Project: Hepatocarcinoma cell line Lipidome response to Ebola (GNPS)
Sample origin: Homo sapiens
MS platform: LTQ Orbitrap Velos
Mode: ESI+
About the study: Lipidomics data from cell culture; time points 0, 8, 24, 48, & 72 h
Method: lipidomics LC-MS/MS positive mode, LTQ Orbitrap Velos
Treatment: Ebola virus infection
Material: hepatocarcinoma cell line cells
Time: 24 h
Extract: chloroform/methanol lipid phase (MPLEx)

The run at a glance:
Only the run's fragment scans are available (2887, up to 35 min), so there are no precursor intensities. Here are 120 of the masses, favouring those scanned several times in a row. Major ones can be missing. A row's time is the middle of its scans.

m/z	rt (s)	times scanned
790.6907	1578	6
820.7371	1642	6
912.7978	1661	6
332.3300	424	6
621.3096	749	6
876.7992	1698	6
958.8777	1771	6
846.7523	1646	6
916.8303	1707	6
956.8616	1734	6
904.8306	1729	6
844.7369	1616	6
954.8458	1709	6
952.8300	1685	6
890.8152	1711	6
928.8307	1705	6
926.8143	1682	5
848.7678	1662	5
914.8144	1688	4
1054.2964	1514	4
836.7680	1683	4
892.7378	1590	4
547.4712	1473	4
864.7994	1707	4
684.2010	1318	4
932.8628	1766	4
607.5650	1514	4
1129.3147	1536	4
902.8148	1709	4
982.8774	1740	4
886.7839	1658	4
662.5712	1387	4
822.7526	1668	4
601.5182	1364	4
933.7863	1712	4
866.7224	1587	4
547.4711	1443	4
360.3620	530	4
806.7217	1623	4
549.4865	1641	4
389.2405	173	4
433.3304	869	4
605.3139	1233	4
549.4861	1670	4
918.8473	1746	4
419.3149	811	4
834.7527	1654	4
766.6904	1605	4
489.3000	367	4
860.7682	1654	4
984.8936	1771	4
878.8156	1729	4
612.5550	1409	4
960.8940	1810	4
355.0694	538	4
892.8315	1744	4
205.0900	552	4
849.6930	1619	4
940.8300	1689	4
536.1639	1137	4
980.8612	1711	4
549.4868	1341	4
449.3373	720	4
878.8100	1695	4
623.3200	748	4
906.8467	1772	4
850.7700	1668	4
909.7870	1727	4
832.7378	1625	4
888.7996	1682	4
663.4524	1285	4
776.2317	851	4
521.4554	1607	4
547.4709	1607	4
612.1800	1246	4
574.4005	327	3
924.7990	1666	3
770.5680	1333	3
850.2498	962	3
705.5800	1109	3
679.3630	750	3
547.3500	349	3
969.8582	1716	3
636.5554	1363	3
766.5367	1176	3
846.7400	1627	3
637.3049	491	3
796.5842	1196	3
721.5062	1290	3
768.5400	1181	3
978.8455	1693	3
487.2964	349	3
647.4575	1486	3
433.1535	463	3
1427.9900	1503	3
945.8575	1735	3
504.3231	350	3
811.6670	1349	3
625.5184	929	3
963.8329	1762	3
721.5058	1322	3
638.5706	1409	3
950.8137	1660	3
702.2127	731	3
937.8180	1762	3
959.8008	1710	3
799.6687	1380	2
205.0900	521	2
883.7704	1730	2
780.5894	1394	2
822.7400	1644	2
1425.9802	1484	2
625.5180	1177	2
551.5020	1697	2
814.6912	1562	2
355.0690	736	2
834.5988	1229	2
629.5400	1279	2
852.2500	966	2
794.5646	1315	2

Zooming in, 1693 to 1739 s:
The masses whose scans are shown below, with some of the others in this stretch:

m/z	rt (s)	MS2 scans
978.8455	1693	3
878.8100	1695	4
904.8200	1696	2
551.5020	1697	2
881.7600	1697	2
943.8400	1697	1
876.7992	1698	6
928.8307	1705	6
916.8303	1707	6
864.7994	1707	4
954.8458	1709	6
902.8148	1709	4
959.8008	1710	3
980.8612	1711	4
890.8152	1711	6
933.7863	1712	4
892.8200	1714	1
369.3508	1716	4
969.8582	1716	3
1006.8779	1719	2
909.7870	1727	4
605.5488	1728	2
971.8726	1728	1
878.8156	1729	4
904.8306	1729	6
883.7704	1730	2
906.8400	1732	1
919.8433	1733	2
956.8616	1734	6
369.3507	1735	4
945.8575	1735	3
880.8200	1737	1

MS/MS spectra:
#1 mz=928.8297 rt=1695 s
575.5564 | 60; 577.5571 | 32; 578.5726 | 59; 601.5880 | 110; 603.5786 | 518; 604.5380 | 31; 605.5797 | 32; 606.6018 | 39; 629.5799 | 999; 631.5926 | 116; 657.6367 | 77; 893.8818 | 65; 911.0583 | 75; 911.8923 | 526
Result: Tentative composition C59H110NO6+.

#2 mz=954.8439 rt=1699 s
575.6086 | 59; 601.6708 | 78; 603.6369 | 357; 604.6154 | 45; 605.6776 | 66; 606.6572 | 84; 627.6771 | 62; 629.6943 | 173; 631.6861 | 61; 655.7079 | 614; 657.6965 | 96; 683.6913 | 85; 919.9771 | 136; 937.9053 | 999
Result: Tentative composition C61H112NO6+. This scan alone may not settle the call.

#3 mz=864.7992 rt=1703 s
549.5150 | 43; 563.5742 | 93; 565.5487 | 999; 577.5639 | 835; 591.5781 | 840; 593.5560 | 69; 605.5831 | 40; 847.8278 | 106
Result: Tentative composition C54H106NO6+. This scan alone may not settle the call.

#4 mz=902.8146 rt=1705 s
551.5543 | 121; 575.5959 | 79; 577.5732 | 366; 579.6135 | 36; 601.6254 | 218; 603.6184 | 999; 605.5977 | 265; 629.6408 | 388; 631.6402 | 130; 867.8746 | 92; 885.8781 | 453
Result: Composition C57H108NO6+; not identified further.

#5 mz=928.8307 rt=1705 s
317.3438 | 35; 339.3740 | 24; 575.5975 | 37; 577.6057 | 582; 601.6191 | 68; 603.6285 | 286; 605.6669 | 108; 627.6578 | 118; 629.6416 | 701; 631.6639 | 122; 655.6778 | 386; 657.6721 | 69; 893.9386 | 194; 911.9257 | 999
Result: Tentative composition C59H110NO6+.

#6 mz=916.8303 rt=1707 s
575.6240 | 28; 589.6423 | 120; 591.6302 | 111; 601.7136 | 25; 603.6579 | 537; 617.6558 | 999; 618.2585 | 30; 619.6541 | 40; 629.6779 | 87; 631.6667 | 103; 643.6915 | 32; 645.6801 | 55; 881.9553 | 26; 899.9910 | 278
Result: Tentative composition C58H110NO6+.

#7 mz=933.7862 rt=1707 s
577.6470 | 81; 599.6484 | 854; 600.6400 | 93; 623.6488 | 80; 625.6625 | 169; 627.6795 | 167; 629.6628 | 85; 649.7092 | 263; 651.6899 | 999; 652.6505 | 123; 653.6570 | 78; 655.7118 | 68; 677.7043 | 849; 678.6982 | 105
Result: Tentative composition C59H106NaO6+. This scan alone may not settle the call.

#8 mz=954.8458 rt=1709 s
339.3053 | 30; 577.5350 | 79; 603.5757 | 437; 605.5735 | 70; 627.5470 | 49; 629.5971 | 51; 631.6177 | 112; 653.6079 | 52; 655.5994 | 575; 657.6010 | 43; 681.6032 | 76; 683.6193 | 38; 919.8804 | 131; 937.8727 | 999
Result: Tentative composition C61H112NO6+. Much of the strong signal is not assigned to this ion.

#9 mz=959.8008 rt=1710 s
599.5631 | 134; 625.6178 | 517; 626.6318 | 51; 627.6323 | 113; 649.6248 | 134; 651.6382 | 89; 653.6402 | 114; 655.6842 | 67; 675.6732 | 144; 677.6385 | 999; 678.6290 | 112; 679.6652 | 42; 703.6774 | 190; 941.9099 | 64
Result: Tentative composition C61H108NaO6+. Another ion of the same compound would help confirm this.

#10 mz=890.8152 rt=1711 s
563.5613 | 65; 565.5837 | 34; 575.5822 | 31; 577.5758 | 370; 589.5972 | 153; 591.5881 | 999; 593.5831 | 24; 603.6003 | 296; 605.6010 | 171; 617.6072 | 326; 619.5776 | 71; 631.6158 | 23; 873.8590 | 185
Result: Tentative composition C56H108NO6+. This scan alone may not settle the call.

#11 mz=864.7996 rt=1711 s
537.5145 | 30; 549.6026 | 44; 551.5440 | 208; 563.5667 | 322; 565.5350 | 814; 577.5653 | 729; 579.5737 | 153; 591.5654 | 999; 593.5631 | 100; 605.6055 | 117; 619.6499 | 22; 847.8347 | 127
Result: Tentative composition C54H106NO6+. This scan alone may not settle the call.

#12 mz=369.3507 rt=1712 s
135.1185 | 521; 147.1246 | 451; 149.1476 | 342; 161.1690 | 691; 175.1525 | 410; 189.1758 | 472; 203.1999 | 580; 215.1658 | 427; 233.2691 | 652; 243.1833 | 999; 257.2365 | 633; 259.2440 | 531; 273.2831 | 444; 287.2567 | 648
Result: Composition C27H45+; not identified further. This scan alone may not settle the call. Much of the strong signal is not assigned to this ion.

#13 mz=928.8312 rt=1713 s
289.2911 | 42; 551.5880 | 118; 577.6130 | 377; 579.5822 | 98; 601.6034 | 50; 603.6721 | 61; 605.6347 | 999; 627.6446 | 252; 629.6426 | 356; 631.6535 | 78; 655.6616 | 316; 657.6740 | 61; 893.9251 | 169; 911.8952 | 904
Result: Tentative composition C59H110NO6+.

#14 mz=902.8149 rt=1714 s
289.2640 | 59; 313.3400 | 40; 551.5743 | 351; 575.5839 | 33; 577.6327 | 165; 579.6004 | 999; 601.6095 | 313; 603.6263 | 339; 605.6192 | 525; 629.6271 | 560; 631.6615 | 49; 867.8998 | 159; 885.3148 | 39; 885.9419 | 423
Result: Composition C57H108NO6+; not identified further.

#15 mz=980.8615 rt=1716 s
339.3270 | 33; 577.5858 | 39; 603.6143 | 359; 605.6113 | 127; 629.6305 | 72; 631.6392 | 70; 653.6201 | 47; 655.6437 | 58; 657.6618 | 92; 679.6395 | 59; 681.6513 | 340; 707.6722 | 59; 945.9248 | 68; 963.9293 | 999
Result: Tentative composition C63H114NO6+. This scan alone may not settle the call. Much of the strong signal is not assigned to this ion.

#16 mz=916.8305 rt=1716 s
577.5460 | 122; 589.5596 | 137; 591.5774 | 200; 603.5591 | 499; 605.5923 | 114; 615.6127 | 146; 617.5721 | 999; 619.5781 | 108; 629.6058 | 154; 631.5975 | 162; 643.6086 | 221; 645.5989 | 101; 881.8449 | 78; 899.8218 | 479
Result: Tentative composition C58H110NO6+. Confidence 0.81. Likely class: Glycerolipids.
Peak assignments: m/z 603.5591 C39H73NO3+•; m/z 617.5721 C37H77O6+; m/z 629.6058 C39H81O5+

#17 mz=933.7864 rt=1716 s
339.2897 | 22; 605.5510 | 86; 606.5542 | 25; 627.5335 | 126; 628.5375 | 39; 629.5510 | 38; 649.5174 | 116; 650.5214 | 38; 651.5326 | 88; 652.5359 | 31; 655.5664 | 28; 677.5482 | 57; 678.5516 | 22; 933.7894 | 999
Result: Tentative composition C59H106NaO6+.
Peak assignments: m/z 339.2897 C21H39O3+; m/z 605.5510 C39H73O4+; m/z 629.5510 C41H73O4+; m/z 649.5174 C41H70NaO4+; m/z 677.5482 C43H74NaO4+; m/z 933.7894 precursor

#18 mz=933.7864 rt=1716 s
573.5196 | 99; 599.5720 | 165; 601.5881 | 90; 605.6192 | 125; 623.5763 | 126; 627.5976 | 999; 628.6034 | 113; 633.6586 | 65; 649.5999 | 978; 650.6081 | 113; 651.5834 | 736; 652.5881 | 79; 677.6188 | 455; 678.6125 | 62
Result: Tentative composition C59H106NaO6+. This scan alone may not settle the call.

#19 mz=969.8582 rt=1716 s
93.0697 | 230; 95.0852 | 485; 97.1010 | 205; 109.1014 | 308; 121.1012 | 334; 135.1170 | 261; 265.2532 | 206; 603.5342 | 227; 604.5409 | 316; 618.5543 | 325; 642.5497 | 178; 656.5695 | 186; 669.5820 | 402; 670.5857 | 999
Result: Tentative composition C61H113N2O6+. Another ion of the same compound would help confirm this. Confidence 0.69.
Peak assignments: m/z 93.0697 C7H9+; m/z 95.0852 C7H11+; m/z 97.1010 C7H13+; m/z 109.1014 C8H13+; m/z 121.1012 C9H13+; m/z 135.1170 C10H15+; m/z 265.2532 C18H33O+; m/z 603.5342 C39H71O4+; m/z 669.5820 C44H77O4+

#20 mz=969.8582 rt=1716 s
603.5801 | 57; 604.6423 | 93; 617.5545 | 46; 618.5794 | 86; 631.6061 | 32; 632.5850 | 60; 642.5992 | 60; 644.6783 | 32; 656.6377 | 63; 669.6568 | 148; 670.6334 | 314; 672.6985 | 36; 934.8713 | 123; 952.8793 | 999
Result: Tentative composition C61H113N2O6+. Another ion of the same compound would help confirm this. Much of the strong signal is not assigned to this ion.

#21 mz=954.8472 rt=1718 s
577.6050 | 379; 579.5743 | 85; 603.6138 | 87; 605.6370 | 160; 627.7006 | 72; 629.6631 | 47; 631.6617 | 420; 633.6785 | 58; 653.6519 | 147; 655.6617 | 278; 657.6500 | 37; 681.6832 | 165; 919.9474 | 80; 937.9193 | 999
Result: Tentative composition C61H112NO6+. This scan alone may not settle the call.

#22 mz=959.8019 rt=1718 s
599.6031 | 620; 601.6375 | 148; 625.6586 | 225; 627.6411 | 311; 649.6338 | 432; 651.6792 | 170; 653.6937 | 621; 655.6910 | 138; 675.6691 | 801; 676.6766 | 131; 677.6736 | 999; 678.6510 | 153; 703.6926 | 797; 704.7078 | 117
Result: Composition C61H108NaO6+; not identified further. Another ion of the same compound would help confirm this.

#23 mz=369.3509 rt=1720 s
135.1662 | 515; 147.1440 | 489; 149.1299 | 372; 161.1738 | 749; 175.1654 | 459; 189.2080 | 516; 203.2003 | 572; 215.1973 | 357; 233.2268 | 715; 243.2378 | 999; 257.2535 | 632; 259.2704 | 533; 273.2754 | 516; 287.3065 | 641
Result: Tentative composition C27H45+. This scan alone may not settle the call. Much of the strong signal is not assigned to this ion.

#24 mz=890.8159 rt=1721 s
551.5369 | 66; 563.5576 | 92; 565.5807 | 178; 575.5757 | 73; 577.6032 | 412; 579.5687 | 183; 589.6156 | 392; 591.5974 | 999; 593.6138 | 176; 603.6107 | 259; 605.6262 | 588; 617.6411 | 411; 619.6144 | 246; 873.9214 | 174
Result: Tentative composition C56H108NO6+.

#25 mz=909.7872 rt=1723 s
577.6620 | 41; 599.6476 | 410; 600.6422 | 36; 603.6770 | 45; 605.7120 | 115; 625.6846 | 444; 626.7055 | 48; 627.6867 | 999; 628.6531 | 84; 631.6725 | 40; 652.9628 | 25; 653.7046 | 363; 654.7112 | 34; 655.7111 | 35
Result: Composition C57H106NaO6+; not identified further. This scan alone may not settle the call.

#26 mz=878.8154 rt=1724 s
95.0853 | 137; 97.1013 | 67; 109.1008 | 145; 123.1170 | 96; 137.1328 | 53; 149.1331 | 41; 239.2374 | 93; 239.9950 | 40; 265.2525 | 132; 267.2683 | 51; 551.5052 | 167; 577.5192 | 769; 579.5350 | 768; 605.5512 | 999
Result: [M+NH4]+ of TG 52:1, C55H104O6 (rule-based lipid annotation). Only the total of carbons and double bonds is known.
Peak assignments: m/z 95.0853 C7H11+; m/z 97.1013 C7H13+; m/z 109.1008 C8H13+; m/z 123.1170 C9H15+; m/z 137.1328 C10H17+; m/z 149.1331 C11H17+; m/z 239.2374 C16H31O+; m/z 265.2525 C18H33O+; m/z 267.2683 C18H35O+; m/z 551.5052 C35H67O4+; m/z 577.5192 C37H69O4+; m/z 579.5350 C37H71O4+; m/z 605.5512 C39H73O4+

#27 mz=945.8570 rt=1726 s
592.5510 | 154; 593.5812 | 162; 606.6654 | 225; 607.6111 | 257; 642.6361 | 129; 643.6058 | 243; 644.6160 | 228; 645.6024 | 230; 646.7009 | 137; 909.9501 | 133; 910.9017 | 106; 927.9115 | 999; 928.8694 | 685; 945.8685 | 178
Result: Tentative composition C59H113N2O6+. Another ion of the same compound would help confirm this.

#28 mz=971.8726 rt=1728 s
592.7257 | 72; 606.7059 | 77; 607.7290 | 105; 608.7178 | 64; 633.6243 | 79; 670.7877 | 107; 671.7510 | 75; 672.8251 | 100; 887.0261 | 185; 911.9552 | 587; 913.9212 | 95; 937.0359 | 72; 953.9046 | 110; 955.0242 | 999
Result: Tentative composition C61H115N2O6+. Another ion of the same compound would help confirm this. Much of the strong signal is not assigned to this ion.

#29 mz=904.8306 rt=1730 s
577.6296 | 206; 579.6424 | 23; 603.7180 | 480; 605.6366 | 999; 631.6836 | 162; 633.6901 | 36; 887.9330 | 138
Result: Tentative composition C57H110NO6+.

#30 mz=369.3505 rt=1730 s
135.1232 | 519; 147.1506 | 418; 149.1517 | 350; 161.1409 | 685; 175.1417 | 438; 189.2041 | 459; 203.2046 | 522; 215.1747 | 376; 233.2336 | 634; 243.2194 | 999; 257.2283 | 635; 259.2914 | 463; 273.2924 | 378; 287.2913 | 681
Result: Composition C27H45+; not identified further. This scan alone may not settle the call. Much of the strong signal is not assigned to this ion.

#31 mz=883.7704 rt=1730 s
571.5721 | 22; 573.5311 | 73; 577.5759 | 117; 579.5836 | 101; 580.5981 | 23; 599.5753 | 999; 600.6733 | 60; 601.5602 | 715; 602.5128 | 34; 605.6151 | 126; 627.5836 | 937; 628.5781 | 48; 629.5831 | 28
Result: Comes out with scan 26, and the two masses fit one molecule, C55H104O6, as [M+NH4]+ there and [M+Na]+ here. So this ion is probably C55H104NaO6+.

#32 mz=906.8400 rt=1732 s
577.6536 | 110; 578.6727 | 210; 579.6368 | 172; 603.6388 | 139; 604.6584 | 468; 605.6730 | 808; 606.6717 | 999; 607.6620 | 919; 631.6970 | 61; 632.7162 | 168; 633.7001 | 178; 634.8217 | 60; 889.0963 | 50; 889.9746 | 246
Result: Tentative composition C57H110NO6+. What was isolated is the M+2 isotope of that ion.

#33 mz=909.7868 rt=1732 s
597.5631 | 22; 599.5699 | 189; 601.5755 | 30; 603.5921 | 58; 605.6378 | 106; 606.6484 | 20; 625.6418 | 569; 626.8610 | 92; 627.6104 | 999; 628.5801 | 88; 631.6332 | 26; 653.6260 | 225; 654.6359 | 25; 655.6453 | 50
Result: Composition C57H106NaO6+; not identified further. This scan alone may not settle the call.

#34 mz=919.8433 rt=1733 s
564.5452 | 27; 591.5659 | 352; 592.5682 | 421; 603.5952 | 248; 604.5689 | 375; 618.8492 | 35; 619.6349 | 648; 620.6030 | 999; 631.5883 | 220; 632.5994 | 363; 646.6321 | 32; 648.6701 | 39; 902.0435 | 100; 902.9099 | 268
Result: Tentative composition C57H111N2O6+. Another ion of the same compound would help confirm this.

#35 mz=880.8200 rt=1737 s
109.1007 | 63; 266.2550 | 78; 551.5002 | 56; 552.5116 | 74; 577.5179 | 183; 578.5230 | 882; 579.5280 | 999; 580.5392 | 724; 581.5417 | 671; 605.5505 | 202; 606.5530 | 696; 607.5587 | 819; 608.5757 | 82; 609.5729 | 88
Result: Tentative composition C55H108NO6+. What was isolated is the M+2 isotope of that ion.

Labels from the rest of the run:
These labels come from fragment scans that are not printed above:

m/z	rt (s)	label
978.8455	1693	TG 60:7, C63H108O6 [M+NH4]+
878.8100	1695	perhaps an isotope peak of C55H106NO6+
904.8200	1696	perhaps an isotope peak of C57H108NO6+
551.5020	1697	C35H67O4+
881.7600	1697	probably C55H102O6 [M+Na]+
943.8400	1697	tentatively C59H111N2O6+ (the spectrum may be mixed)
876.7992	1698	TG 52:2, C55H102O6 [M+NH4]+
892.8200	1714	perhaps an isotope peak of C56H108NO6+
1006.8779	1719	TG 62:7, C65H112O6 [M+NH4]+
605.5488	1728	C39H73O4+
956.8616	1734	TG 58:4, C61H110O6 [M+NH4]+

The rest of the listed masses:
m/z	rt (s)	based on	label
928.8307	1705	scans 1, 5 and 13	tentatively C59H110NO6+
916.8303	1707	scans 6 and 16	tentatively C58H110NO6+
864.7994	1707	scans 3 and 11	tentatively C54H106NO6+
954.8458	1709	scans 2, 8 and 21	tentatively C61H112NO6+
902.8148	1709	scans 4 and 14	probably C57H108NO6+
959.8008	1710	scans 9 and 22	tentatively C61H108NaO6+
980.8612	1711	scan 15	tentatively C63H114NO6+ (the spectrum may be mixed)
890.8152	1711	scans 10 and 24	tentatively C56H108NO6+
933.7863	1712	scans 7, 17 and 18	tentatively C59H106NaO6+
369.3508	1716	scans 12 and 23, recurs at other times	probably C27H45+ (the spectrum may be mixed) (perhaps background, or a peak's tail)
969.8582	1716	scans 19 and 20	tentatively C61H113N2O6+
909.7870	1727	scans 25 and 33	probably C57H106NaO6+
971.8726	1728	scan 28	tentatively C61H115N2O6+ (the spectrum may be mixed)
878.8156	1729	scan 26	TG 52:1, C55H104O6 [M+NH4]+
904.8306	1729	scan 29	tentatively C57H110NO6+
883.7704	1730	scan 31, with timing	probably [M+Na]+ of the molecule that gives 878.8156 (TG 52:1)
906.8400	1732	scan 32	perhaps an isotope peak of C57H110NO6+
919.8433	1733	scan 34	tentatively C57H111N2O6+
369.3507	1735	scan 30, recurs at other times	probably C27H45+ (the spectrum may be mixed) (perhaps background, or a peak's tail)
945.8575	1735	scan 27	tentatively C59H113N2O6+
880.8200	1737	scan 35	perhaps an isotope peak of C55H108NO6+

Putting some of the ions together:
- At 1729 s, 2 masses probably come from one molecule, TG 52:1 (C55H104O6): 878.8156 [M+NH4]+ and 883.7704 [M+Na]+.